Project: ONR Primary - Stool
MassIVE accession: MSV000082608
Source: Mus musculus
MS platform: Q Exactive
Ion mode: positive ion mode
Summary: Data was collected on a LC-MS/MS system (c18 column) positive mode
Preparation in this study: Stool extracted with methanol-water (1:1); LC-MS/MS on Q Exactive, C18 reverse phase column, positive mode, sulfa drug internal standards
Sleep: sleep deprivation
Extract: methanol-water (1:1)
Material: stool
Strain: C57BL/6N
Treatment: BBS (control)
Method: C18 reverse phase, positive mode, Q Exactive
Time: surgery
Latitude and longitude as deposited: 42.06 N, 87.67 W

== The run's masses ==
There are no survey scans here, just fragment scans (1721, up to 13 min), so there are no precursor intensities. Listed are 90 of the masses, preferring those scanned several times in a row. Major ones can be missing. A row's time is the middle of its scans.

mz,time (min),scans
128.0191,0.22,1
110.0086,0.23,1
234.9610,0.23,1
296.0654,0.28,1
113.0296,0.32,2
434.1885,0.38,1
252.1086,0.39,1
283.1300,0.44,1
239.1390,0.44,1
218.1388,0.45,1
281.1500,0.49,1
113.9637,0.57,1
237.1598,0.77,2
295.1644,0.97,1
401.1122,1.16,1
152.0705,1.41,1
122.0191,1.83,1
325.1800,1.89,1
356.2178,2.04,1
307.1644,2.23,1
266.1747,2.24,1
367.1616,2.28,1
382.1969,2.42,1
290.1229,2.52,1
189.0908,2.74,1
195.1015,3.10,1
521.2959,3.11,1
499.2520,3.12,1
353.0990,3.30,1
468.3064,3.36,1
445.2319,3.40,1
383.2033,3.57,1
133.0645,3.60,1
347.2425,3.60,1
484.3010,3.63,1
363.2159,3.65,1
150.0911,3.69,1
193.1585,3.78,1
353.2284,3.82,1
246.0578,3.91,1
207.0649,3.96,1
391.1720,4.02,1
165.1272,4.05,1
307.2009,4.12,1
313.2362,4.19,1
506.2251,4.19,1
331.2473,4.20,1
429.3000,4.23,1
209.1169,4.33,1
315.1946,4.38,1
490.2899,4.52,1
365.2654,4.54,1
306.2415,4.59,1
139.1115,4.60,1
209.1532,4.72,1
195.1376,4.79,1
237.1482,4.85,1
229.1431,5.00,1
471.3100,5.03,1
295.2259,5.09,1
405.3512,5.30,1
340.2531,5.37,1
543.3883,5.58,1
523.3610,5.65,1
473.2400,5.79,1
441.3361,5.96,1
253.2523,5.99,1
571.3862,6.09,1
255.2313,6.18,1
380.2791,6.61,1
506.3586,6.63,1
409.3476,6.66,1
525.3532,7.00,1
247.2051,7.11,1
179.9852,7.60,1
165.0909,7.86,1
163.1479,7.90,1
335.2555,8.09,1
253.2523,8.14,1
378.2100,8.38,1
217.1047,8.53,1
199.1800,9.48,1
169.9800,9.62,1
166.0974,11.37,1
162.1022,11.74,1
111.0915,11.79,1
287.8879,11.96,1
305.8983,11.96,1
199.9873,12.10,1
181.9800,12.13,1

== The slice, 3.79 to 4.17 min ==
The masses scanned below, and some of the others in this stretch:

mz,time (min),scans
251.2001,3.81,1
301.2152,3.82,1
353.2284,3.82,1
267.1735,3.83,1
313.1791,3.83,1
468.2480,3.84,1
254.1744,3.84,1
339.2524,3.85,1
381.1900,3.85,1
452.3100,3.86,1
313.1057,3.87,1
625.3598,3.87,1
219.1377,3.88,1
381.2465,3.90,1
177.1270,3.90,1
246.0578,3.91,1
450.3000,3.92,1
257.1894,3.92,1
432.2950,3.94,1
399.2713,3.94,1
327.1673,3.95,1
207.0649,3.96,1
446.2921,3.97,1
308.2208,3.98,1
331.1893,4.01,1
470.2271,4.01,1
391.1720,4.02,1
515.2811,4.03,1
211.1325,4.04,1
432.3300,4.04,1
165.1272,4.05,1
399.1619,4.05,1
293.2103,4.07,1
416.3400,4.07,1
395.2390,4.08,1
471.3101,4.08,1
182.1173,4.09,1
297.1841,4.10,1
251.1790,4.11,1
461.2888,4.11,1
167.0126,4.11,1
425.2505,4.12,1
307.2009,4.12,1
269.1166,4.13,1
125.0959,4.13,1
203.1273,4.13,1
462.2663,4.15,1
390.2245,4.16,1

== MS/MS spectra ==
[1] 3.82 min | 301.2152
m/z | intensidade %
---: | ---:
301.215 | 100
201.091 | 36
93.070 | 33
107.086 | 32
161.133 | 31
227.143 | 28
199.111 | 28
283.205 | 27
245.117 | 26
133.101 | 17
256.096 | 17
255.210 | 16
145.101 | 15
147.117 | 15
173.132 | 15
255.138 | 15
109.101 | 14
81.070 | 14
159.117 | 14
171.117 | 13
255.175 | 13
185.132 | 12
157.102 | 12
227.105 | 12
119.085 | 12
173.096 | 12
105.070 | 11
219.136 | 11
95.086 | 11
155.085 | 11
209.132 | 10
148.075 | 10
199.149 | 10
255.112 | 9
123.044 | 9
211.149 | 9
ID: The ion is best explained as C20H29O2+.
Annotated peaks: 301.215 = C20H29O2+ precursor | 283.205 = C20H27O+ (H2O lost) | 255.210 = C19H27+ (CH2O2 lost) | 255.175 = C18H23O+ (C2H6O lost) | 227.143 = C16H19O+ (C4H10O lost) | 201.091 = C13H13O2+ (C7H16 lost) | 199.111 = C14H15O+ (C6H14O lost) | 185.132 = C14H17+ (C6H12O2 lost) | 173.132 = C13H17+ (C7H12O2 lost) | 173.096 = C12H13O+ (C8H16O lost) | 171.117 = C13H15+ (C7H14O2 lost) | 161.133 = C12H17+ (C8H12O2 lost) | 159.117 = C12H15+ (C8H14O2 lost) | 157.102 = C12H13+ (C8H16O2 lost) | 155.085 = C12H11+ (C8H18O2 lost) | 147.117 = C11H15+ (C9H14O2 lost) | 145.101 = C11H13+ (C9H16O2 lost) | 133.101 = C10H13+ (C10H16O2 lost) | 123.044 = C7H7O2+ (C13H22 lost) | 119.085 = C9H11+ (C11H18O2 lost) | 109.101 = C8H13+ (C12H16O2 lost) | 107.086 = C8H11+ (C12H18O2 lost) | 105.070 = C8H9+ (C12H20O2 lost) | 95.086 = C7H11+ | 93.070 = C7H9+ | 81.070 = C6H9+

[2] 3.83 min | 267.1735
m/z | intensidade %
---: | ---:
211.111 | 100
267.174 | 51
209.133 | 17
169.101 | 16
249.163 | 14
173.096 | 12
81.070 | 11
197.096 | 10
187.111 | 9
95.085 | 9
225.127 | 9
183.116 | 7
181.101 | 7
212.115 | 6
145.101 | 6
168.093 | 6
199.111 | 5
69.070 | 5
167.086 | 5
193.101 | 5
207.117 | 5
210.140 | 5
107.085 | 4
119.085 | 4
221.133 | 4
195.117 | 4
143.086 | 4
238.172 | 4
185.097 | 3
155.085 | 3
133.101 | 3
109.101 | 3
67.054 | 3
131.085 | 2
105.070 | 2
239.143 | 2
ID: The ion is C19H23O+. (p = 0.99).
Annotated peaks: 267.174 = C19H23O+ precursor | 249.163 = C19H21+ (H2O lost) | 225.127 = C16H17O+ (C3H6 lost) | 221.133 = C17H17+ (C2H6O lost) | 211.111 = C15H15O+ (C4H8 lost) | 209.133 = C16H17+ (C3H6O lost) | 207.117 = C16H15+ (C3H8O lost) | 199.111 = C14H15O+ (C5H8 lost) | 197.096 = C14H13O+ (C5H10 lost) | 193.101 = C15H13+ (C4H10O lost) | 187.111 = C13H15O+ (C6H8 lost) | 183.116 = C14H15+ (C5H8O lost) | 181.101 = C14H13+ (C5H10O lost) | 173.096 = C12H13O+ (C7H10 lost) | 169.101 = C13H13+ (C6H10O lost) | 167.086 = C13H11+ (C6H12O lost) | 145.101 = C11H13+ (C8H10O lost) | 119.085 = C9H11+ (C10H12O lost) | 107.085 = C8H11+ (C11H12O lost) | 95.085 = C7H11+ (C12H12O lost) | 81.070 = C6H9+ (C13H14O lost) | 69.070 = C5H9+ (C14H14O lost)

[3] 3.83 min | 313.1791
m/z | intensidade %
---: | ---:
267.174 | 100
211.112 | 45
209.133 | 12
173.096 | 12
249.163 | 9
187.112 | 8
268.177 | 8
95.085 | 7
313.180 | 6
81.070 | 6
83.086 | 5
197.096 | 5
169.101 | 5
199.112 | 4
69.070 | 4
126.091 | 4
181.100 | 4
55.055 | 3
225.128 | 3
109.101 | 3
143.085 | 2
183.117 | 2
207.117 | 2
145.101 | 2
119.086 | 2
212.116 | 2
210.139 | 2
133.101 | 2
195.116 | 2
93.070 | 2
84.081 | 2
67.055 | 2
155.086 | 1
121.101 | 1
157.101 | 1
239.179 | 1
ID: The ion is C20H25O3+. (p = 1.00).
Annotated peaks: 313.180 = C20H25O3+ precursor | 267.174 = C19H23O+ (CH2O2 lost) | 249.163 = C19H21+ (CH2O2 + H2O lost) | 211.112 = C15H15O+ (C5H10O2 lost) | 209.133 = C16H17+ (C4H8O3 lost) | 199.112 = C14H15O+ (C6H10O2 lost) | 197.096 = C14H13O+ (C6H12O2 lost) | 187.112 = C13H15O+ (C7H10O2 lost) | 173.096 = C12H13O+ (C8H12O2 lost) | 169.101 = C13H13+ (C7H12O3 lost) | 95.085 = C7H11+ | 83.086 = C6H11+ | 81.070 = C6H9+

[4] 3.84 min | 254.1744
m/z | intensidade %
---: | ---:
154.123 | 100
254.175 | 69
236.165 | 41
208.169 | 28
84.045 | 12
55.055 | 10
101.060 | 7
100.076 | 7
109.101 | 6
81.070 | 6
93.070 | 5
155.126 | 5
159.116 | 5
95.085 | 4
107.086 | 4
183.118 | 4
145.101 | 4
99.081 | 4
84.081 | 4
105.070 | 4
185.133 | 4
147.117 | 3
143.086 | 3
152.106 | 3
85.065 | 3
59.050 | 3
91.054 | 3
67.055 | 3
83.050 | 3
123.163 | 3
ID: C14H24NO3+; most likely C14H23NO3 as [M+H]+. No structure assigned. (p = 0.81).
Annotated peaks: 254.175 = C14H24NO3+ precursor | 236.165 = C14H22NO2+ (H2O lost) | 208.169 = C13H22NO+ (CH2O2 lost) | 159.116 = C12H15+ | 154.123 = C9H16NO+ (C5H8O2 lost) | 109.101 = C8H13+ (C6H11NO3 lost) | 101.060 = C5H9O2+ (C9H15NO lost) | 100.076 = C5H10NO+ (C9H14O2 lost) | 95.085 = C7H11+ (C7H13NO3 lost) | 93.070 = C7H9+ (C7H15NO3 lost) | 84.045 = C4H6NO+ (C10H18O2 lost) | 81.070 = C6H9+ (C8H15NO3 lost) | 55.055 = C4H7+ (C10H17NO3 lost)

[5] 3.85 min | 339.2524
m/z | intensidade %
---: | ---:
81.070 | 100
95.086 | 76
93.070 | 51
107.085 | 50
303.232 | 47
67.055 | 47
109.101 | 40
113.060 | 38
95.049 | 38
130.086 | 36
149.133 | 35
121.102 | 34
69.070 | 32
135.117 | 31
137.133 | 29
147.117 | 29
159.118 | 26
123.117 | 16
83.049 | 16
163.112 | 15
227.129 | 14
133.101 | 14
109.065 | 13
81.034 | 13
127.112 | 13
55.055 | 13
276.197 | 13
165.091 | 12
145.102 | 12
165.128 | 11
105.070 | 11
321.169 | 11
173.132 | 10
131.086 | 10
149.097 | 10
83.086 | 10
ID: Tentatively the lipid FA 20:3;O2 (C20H34O4, [M+H]+). (p = 0.52).
Annotated peaks: 303.232 = C20H31O2+ (2 H2O lost) | 173.132 = C13H17+ | 165.128 = C11H17O+ (C9H18O3 lost) | 165.091 = C10H13O2+ (C10H22O2 lost) | 163.112 = C11H15O+ (C9H20O3 lost) | 159.118 = C12H15+ | 149.133 = C11H17+ (C9H18O4 lost) | 149.097 = C10H13O+ (C10H22O3 lost) | 147.117 = C11H15+ (C9H20O4 lost) | 145.102 = C11H13+ | 137.133 = C10H17+ | 135.117 = C10H15+ | 133.101 = C10H13+ | 131.086 = C10H11+ | 127.112 = C8H15O+ | 123.117 = C9H15+ | 121.102 = C9H13+ | 113.060 = C6H9O2+ | 109.101 = C8H13+ | 109.065 = C7H9O+ | 107.085 = C8H11+ | 105.070 = C8H9+ | 95.086 = C7H11+ | 95.049 = C6H7O+ | 93.070 = C7H9+ | 83.086 = C6H11+ | 83.049 = C5H7O+ | 81.070 = C6H9+ | 81.034 = C5H5O+ | 69.070 = C5H9+ | 67.055 = C5H7+ | 55.055 = C4H7+

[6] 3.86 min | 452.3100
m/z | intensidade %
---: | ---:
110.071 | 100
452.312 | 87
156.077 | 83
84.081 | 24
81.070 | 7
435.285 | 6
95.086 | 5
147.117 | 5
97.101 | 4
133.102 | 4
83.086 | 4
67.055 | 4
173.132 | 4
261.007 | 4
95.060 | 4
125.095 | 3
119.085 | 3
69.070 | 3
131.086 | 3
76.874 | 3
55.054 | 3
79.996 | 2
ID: The ion is best explained as C24H42N3O5+.
Annotated peaks: 452.312 = C24H42N3O5+ precursor | 435.285 = C24H39N2O5+ (NH3 lost) | 156.077 = C6H10N3O2+ | 147.117 = C11H15+ | 133.102 = C10H13+ | 110.071 = C5H8N3+ | 97.101 = C7H13+ | 95.086 = C7H11+ | 84.081 = C5H10N+ | 81.070 = C6H9+

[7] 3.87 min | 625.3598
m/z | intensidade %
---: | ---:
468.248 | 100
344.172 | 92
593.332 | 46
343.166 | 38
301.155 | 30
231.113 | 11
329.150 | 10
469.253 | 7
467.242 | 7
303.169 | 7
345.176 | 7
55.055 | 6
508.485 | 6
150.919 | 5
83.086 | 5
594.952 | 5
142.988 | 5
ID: C34H49N4O7+; most likely C34H48N4O7 as [M+H]+. No structure assigned. (p = 0.97). Class: Tetrapyrroles and derivatives.
Annotated peaks: 593.332 = C33H45N4O6+ (CH4O lost) | 468.248 = C26H34N3O5+ (C8H15NO2 lost) | 467.242 = C28H35O6+ (C6H14N4O lost) | 344.172 = C19H24N2O4+• | 343.166 = C19H23N2O4+ | 329.150 = C18H21N2O4+ | 303.169 = C17H23N2O3+ | 301.155 = C17H21N2O3+ | 231.113 = C13H15N2O2+ | 83.086 = C6H11+ | 55.055 = C4H7+

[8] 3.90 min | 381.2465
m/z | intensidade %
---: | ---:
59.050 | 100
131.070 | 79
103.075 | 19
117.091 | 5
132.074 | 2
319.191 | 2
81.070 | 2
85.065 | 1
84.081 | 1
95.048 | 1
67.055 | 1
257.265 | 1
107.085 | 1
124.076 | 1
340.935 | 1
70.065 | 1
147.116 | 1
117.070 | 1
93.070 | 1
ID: C18H37O8+; most likely C18H36O8 as [M+H]+. No structure assigned. (p = 0.96). Class: Organooxygen compounds.
Annotated peaks: 131.070 = C6H11O3+ | 117.091 = C6H13O2+ | 103.075 = C5H11O2+ | 59.050 = C3H7O+
Ranked candidates for C18H36O8 [M+H]+: 18% CC(O)COC(C)COC(C)COC(C)COC(C)COC(C)C(=O)O (in silico) | 5% CC(O)COC(C)COC(C)COC(C)C(=O)OC(C)COC(C)CO | 3% CC(O)COC(C)COC(C)COC(C)COC(C)COCCC(=O)O | 74% other

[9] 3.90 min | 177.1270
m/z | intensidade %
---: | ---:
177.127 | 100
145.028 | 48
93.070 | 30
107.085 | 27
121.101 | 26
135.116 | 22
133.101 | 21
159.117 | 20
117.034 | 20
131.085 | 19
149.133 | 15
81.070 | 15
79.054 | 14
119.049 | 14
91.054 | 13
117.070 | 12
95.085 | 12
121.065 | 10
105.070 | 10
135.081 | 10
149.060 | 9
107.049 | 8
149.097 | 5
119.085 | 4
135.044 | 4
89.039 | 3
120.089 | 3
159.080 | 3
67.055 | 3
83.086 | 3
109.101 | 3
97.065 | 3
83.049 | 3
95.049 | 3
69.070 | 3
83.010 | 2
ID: The ion is C12H17O+. (p = 1.00).
Annotated peaks: 177.127 = C12H17O+ precursor | 159.117 = C12H15+ (H2O lost) | 149.133 = C11H17+ (CO lost) | 149.097 = C10H13O+ (C2H4 lost) | 135.116 = C10H15+ (C2H2O lost) | 135.081 = C9H11O+ (C3H6 lost) | 133.101 = C10H13+ (C2H4O lost) | 131.085 = C10H11+ (C2H6O lost) | 121.101 = C9H13+ (C3H4O lost) | 121.065 = C8H9O+ (C4H8 lost) | 119.085 = C9H11+ (C3H6O lost) | 119.049 = C8H7O+ (C4H10 lost) | 117.070 = C9H9+ (C3H8O lost) | 109.101 = C8H13+ (C4H4O lost) | 107.085 = C8H11+ (C4H6O lost) | 107.049 = C7H7O+ (C5H10 lost) | 105.070 = C8H9+ (C4H8O lost) | 97.065 = C6H9O+ (C6H8 lost) | 95.085 = C7H11+ (C5H6O lost) | 95.049 = C6H7O+ (C6H10 lost) | 93.070 = C7H9+ (C5H8O lost) | 91.054 = C7H7+ (C5H10O lost) | 89.039 = C7H5+ (C5H12O lost) | 83.086 = C6H11+ (C6H6O lost) | 83.049 = C5H7O+ (C7H10 lost) | 81.070 = C6H9+ (C6H8O lost) | 79.054 = C6H7+ (C6H10O lost) | 69.070 = C5H9+ (C7H8O lost) | 67.055 = C5H7+ (C7H10O lost)

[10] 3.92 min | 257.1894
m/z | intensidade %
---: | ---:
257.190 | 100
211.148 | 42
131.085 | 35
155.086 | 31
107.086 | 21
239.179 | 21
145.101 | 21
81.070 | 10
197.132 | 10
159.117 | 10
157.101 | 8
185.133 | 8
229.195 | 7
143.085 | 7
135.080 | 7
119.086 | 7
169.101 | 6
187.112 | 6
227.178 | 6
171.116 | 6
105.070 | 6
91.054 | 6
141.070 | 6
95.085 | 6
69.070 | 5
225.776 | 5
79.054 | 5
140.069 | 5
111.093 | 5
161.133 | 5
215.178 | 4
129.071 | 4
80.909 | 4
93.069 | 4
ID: The ion is C18H25O+. (p = 1.00).
Annotated peaks: 257.190 = C18H25O+ precursor | 239.179 = C18H23+ (H2O lost) | 229.195 = C17H25+ (CO lost) | 227.178 = C17H23+ (CH2O lost) | 215.178 = C16H23+ (C2H2O lost) | 211.148 = C16H19+ (C2H6O lost) | 197.132 = C15H17+ (C3H8O lost) | 187.112 = C13H15O+ (C5H10 lost) | 185.133 = C14H17+ (C4H8O lost) | 171.116 = C13H15+ (C5H10O lost) | 169.101 = C13H13+ (C5H12O lost) | 161.133 = C12H17+ (C6H8O lost) | 159.117 = C12H15+ (C6H10O lost) | 157.101 = C12H13+ (C6H12O lost) | 155.086 = C12H11+ (C6H14O lost) | 145.101 = C11H13+ (C7H12O lost) | 143.085 = C11H11+ (C7H14O lost) | 141.070 = C11H9+ (C7H16O lost) | 135.080 = C9H11O+ (C9H14 lost) | 131.085 = C10H11+ (C8H14O lost) | 129.071 = C10H9+ (C8H16O lost) | 119.086 = C9H11+ (C9H14O lost) | 107.086 = C8H11+ (C10H14O lost) | 105.070 = C8H9+ (C10H16O lost) | 95.085 = C7H11+ (C11H14O lost) | 93.069 = C7H9+ (C11H16O lost) | 91.054 = C7H7+ (C11H18O lost) | 81.070 = C6H9+ (C12H16O lost) | 79.054 = C6H7+ (C12H18O lost) | 69.070 = C5H9+ (C13H16O lost)

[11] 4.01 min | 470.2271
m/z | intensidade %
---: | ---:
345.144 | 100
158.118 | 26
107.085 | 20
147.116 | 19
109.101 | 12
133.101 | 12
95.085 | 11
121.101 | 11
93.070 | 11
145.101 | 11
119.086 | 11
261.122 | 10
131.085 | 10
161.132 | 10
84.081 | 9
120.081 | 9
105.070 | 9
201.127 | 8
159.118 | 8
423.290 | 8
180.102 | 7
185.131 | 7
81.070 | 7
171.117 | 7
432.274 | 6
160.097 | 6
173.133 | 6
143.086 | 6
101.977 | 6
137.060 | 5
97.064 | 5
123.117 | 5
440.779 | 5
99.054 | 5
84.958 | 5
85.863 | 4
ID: By mass alone: 171.117 C13H15+, 161.132 C12H17+, 160.097 C7H14NO3+, 158.118 C8H16NO2+, 147.116 C11H15+, 145.101 C11H13+, 143.086 C11H11+, 133.101 C10H13+, 131.085 C10H11+, 123.117 C9H15+, 121.101 C9H13+, 120.081 C8H10N+, 119.086 C9H11+, 109.101 C8H13+, 107.085 C8H11+, 105.070 C8H9+, 97.064 C6H9O+, 95.085 C7H11+, 93.070 C7H9+, 84.081 C5H10N+, 81.070 C6H9+. Ranked ion formulas (unconfirmed): C25H32N3O6+, score 0.36. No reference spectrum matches.

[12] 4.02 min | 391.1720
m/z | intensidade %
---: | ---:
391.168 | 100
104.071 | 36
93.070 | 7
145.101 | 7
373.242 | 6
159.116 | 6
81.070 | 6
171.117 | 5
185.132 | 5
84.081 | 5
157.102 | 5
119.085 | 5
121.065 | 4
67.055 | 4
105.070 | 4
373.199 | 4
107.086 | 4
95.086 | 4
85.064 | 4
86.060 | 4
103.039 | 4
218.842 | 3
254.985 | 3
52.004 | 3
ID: By mass alone: 171.117 C13H15+, 159.116 C12H15+, 145.101 C11H13+, 121.065 C8H9O+, 119.085 C9H11+, 107.086 C8H11+, 105.070 C8H9+, 104.071 C4H10NO2+, 103.039 C4H7O3+, 95.086 C7H11+, 93.070 C7H9+, 86.060 C4H8NO+, 84.081 C5H10N+, 81.070 C6H9+, 67.055 C5H7+. Ranked ion formulas (unconfirmed): C16H27N2O9+, score 0.09. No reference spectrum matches.

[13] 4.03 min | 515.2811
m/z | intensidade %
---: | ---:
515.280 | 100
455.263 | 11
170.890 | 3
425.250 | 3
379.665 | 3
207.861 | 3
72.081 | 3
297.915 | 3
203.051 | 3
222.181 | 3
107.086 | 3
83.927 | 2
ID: Ion formula probably C24H44NaO10+. This scan alone may not settle the call.

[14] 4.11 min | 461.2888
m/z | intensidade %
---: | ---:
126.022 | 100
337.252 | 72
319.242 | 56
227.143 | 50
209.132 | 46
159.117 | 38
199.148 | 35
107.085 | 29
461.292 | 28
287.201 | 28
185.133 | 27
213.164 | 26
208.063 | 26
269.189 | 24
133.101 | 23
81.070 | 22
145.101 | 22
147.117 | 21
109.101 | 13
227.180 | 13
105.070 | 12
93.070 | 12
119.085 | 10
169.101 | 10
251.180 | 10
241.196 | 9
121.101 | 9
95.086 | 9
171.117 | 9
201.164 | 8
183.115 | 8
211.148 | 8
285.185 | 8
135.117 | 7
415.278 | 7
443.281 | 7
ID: The ion is C27H41O6+. This scan alone may not settle the call. (p = 0.97).
Annotated peaks: 461.292 = C27H41O6+ precursor | 337.252 = C24H33O+ (C3H8O5 lost) | 319.242 = C24H31+ | 287.201 = C19H27O2+ (C8H14O4 lost) | 285.185 = C19H25O2+ (C8H16O4 lost) | 269.189 = C19H25O+ (C8H16O5 lost) | 251.180 = C19H23+ | 227.180 = C17H23+ | 227.143 = C16H19O+ | 213.164 = C16H21+ | 211.148 = C16H19+ | 209.132 = C16H17+ | 201.164 = C15H21+ | 199.148 = C15H19+ | 185.133 = C14H17+ | 171.117 = C13H15+ | 169.101 = C13H13+ | 159.117 = C12H15+ | 147.117 = C11H15+ | 145.101 = C11H13+ | 135.117 = C10H15+ | 133.101 = C10H13+ | 121.101 = C9H13+ | 119.085 = C9H11+ | 109.101 = C8H13+ | 107.085 = C8H11+ | 105.070 = C8H9+ | 95.086 = C7H11+ | 93.070 = C7H9+ | 81.070 = C6H9+

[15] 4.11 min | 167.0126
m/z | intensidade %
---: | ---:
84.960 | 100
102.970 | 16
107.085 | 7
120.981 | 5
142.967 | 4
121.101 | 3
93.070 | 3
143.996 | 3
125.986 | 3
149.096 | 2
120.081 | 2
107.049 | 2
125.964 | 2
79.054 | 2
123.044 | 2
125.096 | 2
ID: Likely inorganic or metal-containing ion. (p = 0.80)

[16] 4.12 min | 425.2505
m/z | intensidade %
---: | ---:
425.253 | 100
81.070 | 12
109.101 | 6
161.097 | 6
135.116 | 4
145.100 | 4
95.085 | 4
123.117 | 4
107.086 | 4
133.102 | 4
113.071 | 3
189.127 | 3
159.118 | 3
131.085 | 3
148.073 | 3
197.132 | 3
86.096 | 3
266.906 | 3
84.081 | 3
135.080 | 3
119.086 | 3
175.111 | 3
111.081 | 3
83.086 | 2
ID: By mass alone: 145.100 C11H13+, 135.116 C10H15+, 133.102 C10H13+, 131.085 C10H11+, 123.117 C9H15+, 119.086 C9H11+, 113.071 C5H9N2O+, 111.081 C7H11O+, 109.101 C8H13+, 107.086 C8H11+, 95.085 C7H11+, 86.096 C5H12N+, 84.081 C5H10N+, 83.086 C6H11+, 81.070 C6H9+. Formula: undetermined. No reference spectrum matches.

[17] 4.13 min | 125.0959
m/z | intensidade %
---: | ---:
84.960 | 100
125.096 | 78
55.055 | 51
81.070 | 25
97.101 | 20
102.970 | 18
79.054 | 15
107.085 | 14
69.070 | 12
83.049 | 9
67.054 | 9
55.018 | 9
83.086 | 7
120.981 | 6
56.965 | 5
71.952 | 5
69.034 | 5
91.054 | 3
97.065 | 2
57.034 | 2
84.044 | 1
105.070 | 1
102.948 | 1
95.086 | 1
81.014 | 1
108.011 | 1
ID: C8H13O+; most likely C8H12O as [M+H]+. No structure assigned. (p = 0.75).
Annotated peaks: 125.096 = C8H13O+ precursor | 107.085 = C8H11+ (H2O lost) | 97.101 = C7H13+ (CO lost) | 83.086 = C6H11+ (C2H2O lost) | 83.049 = C5H7O+ (C3H6 lost) | 81.070 = C6H9+ (C2H4O lost) | 79.054 = C6H7+ (C2H6O lost) | 69.070 = C5H9+ (C3H4O lost) | 69.034 = C4H5O+ (C4H8 lost) | 67.054 = C5H7+ (C3H6O lost) | 55.055 = C4H7+ (C4H6O lost) | 55.018 = C3H3O+ (C5H10 lost)
Ranked candidates for C8H12O [M+H]+: 4% 3,5-Dimethyl-2-cyclohexen-1-one, CC1=CC(=O)CC(C)C1 | 4% 3,4-dimethylcyclohex-2-en-1-one, CC1=CC(=O)CCC1C | 4% 2,5-dimethylcyclohex-2-en-1-one, CC1=CCC(C)CC1=O | 88% other

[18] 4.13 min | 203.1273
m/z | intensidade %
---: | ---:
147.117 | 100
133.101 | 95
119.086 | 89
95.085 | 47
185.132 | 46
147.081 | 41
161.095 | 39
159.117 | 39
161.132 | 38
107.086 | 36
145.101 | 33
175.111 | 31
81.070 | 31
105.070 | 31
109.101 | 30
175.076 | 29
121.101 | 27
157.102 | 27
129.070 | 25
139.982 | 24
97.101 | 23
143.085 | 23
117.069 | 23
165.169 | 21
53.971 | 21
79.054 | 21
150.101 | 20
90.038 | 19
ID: C10H19O4+; most likely C10H18O4 as [M+H]+. No structure assigned.

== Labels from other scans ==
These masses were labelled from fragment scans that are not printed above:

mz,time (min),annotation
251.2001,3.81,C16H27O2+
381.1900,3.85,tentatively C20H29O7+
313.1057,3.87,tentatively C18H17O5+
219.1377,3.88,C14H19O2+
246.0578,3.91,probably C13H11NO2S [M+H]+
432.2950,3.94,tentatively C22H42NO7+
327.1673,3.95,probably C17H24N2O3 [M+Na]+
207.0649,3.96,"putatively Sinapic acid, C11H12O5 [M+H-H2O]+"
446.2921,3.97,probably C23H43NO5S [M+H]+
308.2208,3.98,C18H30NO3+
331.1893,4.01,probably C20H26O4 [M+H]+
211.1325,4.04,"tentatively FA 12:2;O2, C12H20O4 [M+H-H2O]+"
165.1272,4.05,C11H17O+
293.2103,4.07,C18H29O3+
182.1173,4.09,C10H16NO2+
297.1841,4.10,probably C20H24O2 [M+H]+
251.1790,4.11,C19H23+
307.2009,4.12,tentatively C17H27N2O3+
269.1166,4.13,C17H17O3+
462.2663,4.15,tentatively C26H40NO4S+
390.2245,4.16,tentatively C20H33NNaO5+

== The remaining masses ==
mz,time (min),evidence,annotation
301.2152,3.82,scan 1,C20H29O2+
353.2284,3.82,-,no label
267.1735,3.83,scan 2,C19H23O+
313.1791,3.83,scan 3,C20H25O3+
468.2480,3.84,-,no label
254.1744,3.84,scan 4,probably C14H23NO3 [M+H]+
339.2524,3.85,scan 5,"tentatively FA 20:3;O2, C20H34O4 [M+H]+"
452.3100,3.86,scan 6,C24H42N3O5+
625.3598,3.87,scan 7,probably C34H48N4O7 [M+H]+
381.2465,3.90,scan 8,probably C18H36O8 [M+H]+
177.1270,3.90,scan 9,C12H17O+
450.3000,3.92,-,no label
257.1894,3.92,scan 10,C18H25O+
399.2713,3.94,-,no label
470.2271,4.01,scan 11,no label
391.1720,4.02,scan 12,no label
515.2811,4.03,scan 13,tentatively C24H44NaO10+
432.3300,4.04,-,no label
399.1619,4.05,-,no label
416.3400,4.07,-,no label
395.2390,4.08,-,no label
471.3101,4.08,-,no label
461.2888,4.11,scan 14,probably C27H41O6+
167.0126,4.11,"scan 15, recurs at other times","probably an inorganic or metal-containing ion (perhaps background, or a peak's tail)"
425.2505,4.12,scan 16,no label
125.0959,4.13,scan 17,probably C8H12O [M+H]+
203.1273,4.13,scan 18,probably C10H18O4 [M+H]+